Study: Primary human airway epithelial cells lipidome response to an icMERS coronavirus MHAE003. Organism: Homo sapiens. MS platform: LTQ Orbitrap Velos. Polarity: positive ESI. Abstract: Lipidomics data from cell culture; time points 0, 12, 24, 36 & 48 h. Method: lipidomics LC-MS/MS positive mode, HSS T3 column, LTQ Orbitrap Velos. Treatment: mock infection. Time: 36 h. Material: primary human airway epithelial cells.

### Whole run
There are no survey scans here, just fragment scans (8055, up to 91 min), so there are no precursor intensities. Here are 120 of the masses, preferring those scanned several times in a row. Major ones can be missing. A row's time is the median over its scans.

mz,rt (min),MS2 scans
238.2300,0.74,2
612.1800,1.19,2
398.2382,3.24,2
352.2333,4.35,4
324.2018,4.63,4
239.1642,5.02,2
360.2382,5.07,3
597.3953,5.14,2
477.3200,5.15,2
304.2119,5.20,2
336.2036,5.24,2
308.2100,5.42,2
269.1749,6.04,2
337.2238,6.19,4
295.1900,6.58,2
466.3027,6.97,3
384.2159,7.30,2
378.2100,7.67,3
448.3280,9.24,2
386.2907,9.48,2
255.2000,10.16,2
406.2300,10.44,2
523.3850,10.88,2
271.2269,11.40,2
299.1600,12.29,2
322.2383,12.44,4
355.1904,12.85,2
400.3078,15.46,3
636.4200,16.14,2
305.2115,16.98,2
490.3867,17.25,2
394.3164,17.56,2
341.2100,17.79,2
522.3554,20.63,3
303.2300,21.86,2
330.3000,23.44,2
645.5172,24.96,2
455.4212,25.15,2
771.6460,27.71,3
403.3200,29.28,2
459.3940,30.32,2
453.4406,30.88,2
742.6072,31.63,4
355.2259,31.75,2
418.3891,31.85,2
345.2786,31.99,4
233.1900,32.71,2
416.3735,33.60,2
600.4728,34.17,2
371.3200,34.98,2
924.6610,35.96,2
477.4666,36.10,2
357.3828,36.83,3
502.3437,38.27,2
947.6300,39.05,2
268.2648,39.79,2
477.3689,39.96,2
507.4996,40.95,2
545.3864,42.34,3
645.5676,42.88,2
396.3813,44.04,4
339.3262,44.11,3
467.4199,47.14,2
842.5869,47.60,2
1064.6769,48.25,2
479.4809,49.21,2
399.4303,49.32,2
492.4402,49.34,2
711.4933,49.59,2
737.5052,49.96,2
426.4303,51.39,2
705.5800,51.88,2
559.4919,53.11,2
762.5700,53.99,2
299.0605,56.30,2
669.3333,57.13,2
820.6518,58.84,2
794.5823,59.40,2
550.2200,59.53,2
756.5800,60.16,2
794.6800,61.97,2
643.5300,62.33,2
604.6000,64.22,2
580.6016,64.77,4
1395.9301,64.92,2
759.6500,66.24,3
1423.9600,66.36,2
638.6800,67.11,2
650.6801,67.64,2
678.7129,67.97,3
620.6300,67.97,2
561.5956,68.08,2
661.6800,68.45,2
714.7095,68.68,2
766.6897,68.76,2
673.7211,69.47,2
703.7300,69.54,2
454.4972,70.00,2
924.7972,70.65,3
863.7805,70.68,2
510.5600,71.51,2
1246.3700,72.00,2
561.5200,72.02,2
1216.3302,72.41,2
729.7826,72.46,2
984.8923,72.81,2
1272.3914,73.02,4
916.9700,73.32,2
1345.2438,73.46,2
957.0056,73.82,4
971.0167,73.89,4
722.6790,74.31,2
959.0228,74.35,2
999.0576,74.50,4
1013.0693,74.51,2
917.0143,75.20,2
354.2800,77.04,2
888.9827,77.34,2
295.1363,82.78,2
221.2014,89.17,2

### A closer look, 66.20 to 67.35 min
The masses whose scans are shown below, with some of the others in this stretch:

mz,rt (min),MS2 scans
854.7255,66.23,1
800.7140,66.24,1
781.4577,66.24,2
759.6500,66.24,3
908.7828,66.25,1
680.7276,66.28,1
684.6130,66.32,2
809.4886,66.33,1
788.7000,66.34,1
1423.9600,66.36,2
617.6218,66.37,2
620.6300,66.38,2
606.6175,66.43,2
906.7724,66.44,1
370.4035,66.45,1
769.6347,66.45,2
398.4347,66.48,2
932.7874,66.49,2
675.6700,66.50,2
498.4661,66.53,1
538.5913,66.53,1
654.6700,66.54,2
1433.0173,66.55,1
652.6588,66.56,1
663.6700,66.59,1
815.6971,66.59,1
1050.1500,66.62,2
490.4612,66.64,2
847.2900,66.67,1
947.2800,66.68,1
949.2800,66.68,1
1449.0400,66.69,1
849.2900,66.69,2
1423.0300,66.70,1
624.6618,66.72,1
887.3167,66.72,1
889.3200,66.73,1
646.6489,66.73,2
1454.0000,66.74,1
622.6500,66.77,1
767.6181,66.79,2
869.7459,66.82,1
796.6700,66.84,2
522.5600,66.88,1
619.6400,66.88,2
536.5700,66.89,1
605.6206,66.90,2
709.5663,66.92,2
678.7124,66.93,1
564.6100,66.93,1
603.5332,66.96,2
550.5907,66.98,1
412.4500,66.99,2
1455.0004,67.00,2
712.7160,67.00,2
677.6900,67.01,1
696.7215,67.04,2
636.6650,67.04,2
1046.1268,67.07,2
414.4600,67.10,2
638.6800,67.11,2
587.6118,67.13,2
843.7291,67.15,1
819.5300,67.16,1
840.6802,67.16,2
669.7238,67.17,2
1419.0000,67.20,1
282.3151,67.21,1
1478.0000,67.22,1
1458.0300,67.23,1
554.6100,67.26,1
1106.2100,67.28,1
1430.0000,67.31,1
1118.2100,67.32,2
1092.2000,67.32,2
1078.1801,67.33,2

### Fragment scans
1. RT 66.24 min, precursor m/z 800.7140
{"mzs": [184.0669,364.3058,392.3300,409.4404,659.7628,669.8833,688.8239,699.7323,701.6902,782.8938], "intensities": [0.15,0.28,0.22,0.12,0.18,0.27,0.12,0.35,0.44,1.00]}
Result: Tentative composition C51H94NO5+. This scan alone may not settle the call. Much of the strong signal is not assigned to this ion.

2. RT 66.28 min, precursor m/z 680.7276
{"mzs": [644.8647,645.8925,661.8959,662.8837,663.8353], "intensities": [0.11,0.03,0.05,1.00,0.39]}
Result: Likely inorganic or metal-containing ion. This scan alone may not settle the call.

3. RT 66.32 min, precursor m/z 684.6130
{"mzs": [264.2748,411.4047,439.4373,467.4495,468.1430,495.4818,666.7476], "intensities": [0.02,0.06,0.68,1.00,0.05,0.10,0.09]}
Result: Composition C41H82NO6+; not identified further. This scan alone may not settle the call.

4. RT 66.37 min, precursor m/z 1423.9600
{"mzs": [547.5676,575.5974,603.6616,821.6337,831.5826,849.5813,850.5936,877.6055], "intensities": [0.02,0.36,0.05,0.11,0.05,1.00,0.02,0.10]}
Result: Tentative composition C77H142NaO17P2+. This scan alone may not settle the call. Much of the strong signal is not assigned to this ion.

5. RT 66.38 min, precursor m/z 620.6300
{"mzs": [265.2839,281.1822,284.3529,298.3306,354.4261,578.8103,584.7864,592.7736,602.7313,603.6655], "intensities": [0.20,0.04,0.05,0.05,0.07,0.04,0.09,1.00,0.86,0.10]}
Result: Likely inorganic or metal-containing ion. This scan alone may not settle the call.

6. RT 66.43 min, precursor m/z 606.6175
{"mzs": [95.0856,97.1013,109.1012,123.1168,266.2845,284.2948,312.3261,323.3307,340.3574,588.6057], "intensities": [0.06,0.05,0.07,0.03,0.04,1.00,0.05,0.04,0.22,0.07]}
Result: C40H80NO2+; most likely C40H79NO2 as [M+H]+. No structure assigned.
Candidates for C40H79NO2 [M+H]+, with the chance of each:
- N-octadecanoyldocosanamide, CCCCCCCCCCCCCCCCCCCCCC(=O)NC(=O)CCCCCCCCCCCCCCCCC (0.14)
- N-[(E,2S,3R)-3-hydroxyoctadec-4-en-2-yl]docosanamide, CCCCCCCCCCCCCC=CC(O)C(C)NC(=O)CCCCCCCCCCCCCCCCCCCCC (0.06)
- CCCCCCCCCCCCCC=CCC(CO)NC(=O)CCCCCCCCCCCCCCCCCCCCC (in silico) (0.03)
- other (0.77)
Assigned peaks:
- 95.0856 C7H11+
- 97.1013 C7H13+
- 109.1012 C8H13+
- 284.2948 C18H38NO+
- 312.3261 C20H42NO+
- 323.3307 C22H43O+
- 340.3574 C22H46NO+
- 588.6057 C40H78NO+ (loss of H2O)

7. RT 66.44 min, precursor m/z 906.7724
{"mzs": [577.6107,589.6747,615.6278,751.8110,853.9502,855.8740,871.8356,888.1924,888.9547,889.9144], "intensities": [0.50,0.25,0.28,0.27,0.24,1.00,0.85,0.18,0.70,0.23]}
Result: Likely siloxane background ion. This scan alone may not settle the call.

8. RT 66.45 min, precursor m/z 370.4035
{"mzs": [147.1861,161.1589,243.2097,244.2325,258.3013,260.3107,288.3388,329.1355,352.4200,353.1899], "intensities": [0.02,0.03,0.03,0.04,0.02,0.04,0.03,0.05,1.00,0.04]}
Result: Tentative composition C24H52NO+.

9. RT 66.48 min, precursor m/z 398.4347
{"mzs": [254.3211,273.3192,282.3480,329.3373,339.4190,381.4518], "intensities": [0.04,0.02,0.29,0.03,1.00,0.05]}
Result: Composition C26H56NO+; not identified further. This scan alone may not settle the call. Much of the strong signal is not assigned to this ion.

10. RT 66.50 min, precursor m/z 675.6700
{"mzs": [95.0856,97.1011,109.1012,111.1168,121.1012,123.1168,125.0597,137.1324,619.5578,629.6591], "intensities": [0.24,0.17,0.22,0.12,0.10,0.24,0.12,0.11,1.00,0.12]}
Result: Fragments with one fitting formula: 137.1324 C10H17+, 123.1168 C9H15+, 121.1012 C9H13+, 111.1168 C8H15+, 109.1012 C8H13+, 97.1011 C7H13+, 95.0856 C7H11+. No confident formula. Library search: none.

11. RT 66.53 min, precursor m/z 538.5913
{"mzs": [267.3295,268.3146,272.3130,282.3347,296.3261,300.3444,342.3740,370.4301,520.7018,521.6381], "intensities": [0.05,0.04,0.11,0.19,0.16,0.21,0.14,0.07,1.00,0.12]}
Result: Tentative composition C36H76NO+. This scan alone may not settle the call.

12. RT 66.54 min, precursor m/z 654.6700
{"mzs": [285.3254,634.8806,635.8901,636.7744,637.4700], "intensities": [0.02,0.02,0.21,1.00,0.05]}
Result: Tentative composition C42H86NO3+. The selected precursor is its M+2 isotope peak.

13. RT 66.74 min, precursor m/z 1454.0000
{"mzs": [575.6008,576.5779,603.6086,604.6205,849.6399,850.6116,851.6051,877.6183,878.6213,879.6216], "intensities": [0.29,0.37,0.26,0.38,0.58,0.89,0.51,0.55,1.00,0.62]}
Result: Tentative composition C79H146NaO17P2+. The selected precursor is its M+2 isotope peak.

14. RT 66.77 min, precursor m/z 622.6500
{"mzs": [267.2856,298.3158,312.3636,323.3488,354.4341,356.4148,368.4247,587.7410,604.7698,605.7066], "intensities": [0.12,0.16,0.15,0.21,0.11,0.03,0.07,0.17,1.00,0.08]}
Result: Composition C41H84NO2+; not identified further. This scan alone may not settle the call. Much of the strong signal is not assigned to this ion.

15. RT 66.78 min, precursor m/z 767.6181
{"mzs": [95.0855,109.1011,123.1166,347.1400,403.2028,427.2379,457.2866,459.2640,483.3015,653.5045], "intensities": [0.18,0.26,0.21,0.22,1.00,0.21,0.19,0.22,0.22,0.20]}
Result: Fragments with one fitting formula: 123.1166 C9H15+, 109.1011 C8H13+, 95.0855 C7H11+. No confident formula. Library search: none.

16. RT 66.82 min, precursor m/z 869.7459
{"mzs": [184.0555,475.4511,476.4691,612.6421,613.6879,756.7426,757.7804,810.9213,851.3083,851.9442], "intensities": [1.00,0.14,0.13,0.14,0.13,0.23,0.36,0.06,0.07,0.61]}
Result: Tentative composition C51H102N2O6P+. This scan alone may not settle the call.

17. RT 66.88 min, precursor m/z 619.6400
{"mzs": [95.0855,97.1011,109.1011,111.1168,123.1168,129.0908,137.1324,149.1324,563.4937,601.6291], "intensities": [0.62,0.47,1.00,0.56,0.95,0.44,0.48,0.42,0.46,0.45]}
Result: C42H83O2+; most likely C42H82O2 as [M+H]+. No structure assigned.
Assigned peaks:
- 95.0855 C7H11+
- 97.1011 C7H13+
- 109.1011 C8H13+
- 111.1168 C8H15+
- 123.1168 C9H15+
- 129.0908 C7H13O2+
- 137.1324 C10H17+
- 149.1324 C11H17+
- 601.6291 C42H81O+ (loss of H2O)

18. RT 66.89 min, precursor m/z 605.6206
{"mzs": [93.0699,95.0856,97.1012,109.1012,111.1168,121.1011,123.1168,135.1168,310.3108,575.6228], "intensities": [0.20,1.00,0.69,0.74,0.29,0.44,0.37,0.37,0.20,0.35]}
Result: Fragments with one fitting formula: 135.1168 C10H15+, 123.1168 C9H15+, 121.1011 C9H13+, 111.1168 C8H15+, 109.1012 C8H13+, 97.1012 C7H13+, 95.0856 C7H11+, 93.0699 C7H9+. Ranked ion formulas (unconfirmed): C41H81O2+ 0.29. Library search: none.

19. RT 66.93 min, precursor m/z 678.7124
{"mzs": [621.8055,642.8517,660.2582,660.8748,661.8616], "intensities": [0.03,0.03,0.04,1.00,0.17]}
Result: Likely inorganic or metal-containing ion. This scan alone may not settle the call.

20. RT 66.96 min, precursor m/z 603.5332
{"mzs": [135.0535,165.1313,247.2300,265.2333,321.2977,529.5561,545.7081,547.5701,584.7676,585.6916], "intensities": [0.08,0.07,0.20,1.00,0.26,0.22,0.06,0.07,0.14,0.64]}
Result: Composition C39H71O4+; not identified further. This scan alone may not settle the call.

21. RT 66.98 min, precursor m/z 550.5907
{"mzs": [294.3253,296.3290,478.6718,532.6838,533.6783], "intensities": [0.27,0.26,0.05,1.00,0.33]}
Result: Tentative composition C37H76NO+.

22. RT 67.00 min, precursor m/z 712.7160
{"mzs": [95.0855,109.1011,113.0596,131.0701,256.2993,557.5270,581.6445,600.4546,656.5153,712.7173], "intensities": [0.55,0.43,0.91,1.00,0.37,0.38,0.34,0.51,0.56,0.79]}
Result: Fragments with one fitting formula: 109.1011 C8H13+, 95.0855 C7H11+. No confident formula. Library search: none.

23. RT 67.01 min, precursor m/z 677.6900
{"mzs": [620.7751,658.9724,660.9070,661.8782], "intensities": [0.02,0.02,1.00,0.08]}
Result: Tentative composition C44H89N2O2+. Another ion of the same compound would help confirm this. Much of the strong signal is not assigned to this ion.

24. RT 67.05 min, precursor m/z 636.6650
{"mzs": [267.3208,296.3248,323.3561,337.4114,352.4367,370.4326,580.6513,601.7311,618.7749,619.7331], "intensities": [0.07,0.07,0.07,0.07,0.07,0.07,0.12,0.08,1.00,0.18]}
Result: Composition C42H86NO2+; not identified further. This scan alone may not settle the call.

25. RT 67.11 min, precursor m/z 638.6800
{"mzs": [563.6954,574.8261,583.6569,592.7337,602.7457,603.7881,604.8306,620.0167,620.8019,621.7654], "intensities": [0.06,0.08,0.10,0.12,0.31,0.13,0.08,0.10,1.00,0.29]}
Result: Tentative composition C42H88NO2+.

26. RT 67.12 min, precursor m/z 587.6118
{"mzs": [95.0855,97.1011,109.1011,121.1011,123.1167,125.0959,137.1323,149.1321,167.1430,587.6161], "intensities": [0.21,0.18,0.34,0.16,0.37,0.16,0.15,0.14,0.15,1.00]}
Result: Ranked ion formulas (unconfirmed): C41H79O+ 0.76. Assuming C41H79O+: assigned product ions: 167.1430 C11H19O+, 149.1321 C11H17+, 137.1323 C10H17+, 125.0959 C8H13O+, 123.1167 C9H15+, 121.1011 C9H13+, 109.1011 C8H13+, 97.1011 C7H13+, 95.0855 C7H11+. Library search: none.

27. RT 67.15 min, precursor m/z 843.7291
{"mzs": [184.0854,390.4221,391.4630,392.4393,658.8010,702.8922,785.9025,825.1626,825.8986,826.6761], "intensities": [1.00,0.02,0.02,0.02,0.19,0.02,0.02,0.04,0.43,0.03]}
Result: Lipid SM 44:1;O2 (C49H99N2O6P, [M+H]+); chains and positions are not fixed. This scan alone may not settle the call.

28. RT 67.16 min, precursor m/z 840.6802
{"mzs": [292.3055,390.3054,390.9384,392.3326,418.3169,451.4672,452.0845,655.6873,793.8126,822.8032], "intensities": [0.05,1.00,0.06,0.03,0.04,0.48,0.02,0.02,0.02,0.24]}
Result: Composition C49H95NO7P+; not identified further. Likely class: Glycerophospholipids. This scan alone may not settle the call.

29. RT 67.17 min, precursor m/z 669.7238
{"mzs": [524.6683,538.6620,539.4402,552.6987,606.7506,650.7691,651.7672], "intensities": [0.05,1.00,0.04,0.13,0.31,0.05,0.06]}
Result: Likely inorganic or metal-containing ion. This scan alone may not settle the call.

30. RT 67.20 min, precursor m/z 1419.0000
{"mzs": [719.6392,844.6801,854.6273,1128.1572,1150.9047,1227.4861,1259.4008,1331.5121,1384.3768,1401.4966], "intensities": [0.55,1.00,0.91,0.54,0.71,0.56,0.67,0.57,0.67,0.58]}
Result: Tentative composition C77H146NO17P2+. This scan alone may not settle the call. Much of the strong signal is not assigned to this ion.

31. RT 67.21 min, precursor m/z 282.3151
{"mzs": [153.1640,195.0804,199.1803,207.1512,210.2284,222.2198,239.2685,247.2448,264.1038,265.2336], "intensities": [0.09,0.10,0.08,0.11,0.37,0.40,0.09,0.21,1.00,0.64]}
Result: Tentative composition C19H40N+. Much of the strong signal is not assigned to this ion.

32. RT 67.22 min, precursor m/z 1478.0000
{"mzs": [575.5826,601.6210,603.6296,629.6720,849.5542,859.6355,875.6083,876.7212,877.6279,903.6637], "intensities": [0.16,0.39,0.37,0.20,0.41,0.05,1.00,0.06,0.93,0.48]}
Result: Tentative composition C81H148NaO17P2+. This scan alone may not settle the call. Much of the strong signal is not assigned to this ion.

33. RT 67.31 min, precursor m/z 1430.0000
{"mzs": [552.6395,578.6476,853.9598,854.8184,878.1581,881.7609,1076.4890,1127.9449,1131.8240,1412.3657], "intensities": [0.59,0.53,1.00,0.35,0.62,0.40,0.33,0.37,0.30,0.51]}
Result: Tentative composition C79H147O17P2+. Another ion of the same compound would help confirm this. Much of the strong signal is not assigned to this ion.

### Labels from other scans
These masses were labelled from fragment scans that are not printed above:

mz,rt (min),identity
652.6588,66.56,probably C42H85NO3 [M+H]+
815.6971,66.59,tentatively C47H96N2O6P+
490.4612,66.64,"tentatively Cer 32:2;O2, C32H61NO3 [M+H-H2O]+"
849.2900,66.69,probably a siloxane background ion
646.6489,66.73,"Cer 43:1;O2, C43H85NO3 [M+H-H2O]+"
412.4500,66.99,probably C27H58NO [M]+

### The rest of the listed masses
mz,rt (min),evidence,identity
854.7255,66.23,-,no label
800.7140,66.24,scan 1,tentatively C51H94NO5+ (the spectrum may be mixed)
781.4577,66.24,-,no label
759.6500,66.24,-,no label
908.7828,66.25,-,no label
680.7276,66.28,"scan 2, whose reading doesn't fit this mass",no label
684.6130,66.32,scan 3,probably C41H82NO6+
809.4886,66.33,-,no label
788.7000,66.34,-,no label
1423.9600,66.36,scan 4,tentatively C77H142NaO17P2+ (the spectrum may be mixed)
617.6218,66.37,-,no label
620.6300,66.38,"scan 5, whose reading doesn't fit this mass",no label
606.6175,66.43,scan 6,probably C40H79NO2 [M+H]+
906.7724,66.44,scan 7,probably a siloxane background ion
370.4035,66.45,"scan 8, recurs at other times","tentatively C24H52NO+ (perhaps background, or a peak's tail)"
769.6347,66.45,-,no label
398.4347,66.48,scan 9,probably C26H56NO+ (the spectrum may be mixed)
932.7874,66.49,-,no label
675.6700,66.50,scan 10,no label
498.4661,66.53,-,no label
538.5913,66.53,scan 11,tentatively C36H76NO+
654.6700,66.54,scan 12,perhaps an isotope peak of C42H86NO3+
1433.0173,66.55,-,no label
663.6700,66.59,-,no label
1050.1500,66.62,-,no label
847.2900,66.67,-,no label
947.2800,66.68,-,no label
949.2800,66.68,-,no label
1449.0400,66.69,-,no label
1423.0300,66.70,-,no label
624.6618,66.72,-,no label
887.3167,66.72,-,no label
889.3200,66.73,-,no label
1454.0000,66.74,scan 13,perhaps an isotope peak of C79H146NaO17P2+
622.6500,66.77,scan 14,probably C41H84NO2+ (the spectrum may be mixed)
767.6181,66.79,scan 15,no label
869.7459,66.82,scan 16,tentatively C51H102N2O6P+
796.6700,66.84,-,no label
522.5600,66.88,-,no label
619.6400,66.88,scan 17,probably C42H82O2 [M+H]+
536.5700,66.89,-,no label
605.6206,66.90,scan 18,no label
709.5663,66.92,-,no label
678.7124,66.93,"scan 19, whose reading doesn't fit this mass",no label
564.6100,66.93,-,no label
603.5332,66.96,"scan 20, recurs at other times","probably C39H71O4+ (perhaps background, or a peak's tail)"
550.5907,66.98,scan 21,tentatively C37H76NO+
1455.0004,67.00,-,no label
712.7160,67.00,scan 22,no label
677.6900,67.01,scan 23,tentatively C44H89N2O2+ (the spectrum may be mixed)
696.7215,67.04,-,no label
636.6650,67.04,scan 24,probably C42H86NO2+
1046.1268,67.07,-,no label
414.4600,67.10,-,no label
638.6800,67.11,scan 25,tentatively C42H88NO2+
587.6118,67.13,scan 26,no label
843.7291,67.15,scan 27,"likely SM 44:1;O2, C49H99N2O6P [M+H]+"
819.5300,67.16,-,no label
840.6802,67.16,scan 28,probably C49H95NO7P+
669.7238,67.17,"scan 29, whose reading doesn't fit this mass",no label
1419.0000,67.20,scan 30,tentatively C77H146NO17P2+ (the spectrum may be mixed)
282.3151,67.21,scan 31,tentatively C19H40N+ (the spectrum may be mixed)
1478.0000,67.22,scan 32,tentatively C81H148NaO17P2+ (the spectrum may be mixed)
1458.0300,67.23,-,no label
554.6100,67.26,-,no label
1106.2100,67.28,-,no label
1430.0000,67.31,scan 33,tentatively C79H147O17P2+ (the spectrum may be mixed)
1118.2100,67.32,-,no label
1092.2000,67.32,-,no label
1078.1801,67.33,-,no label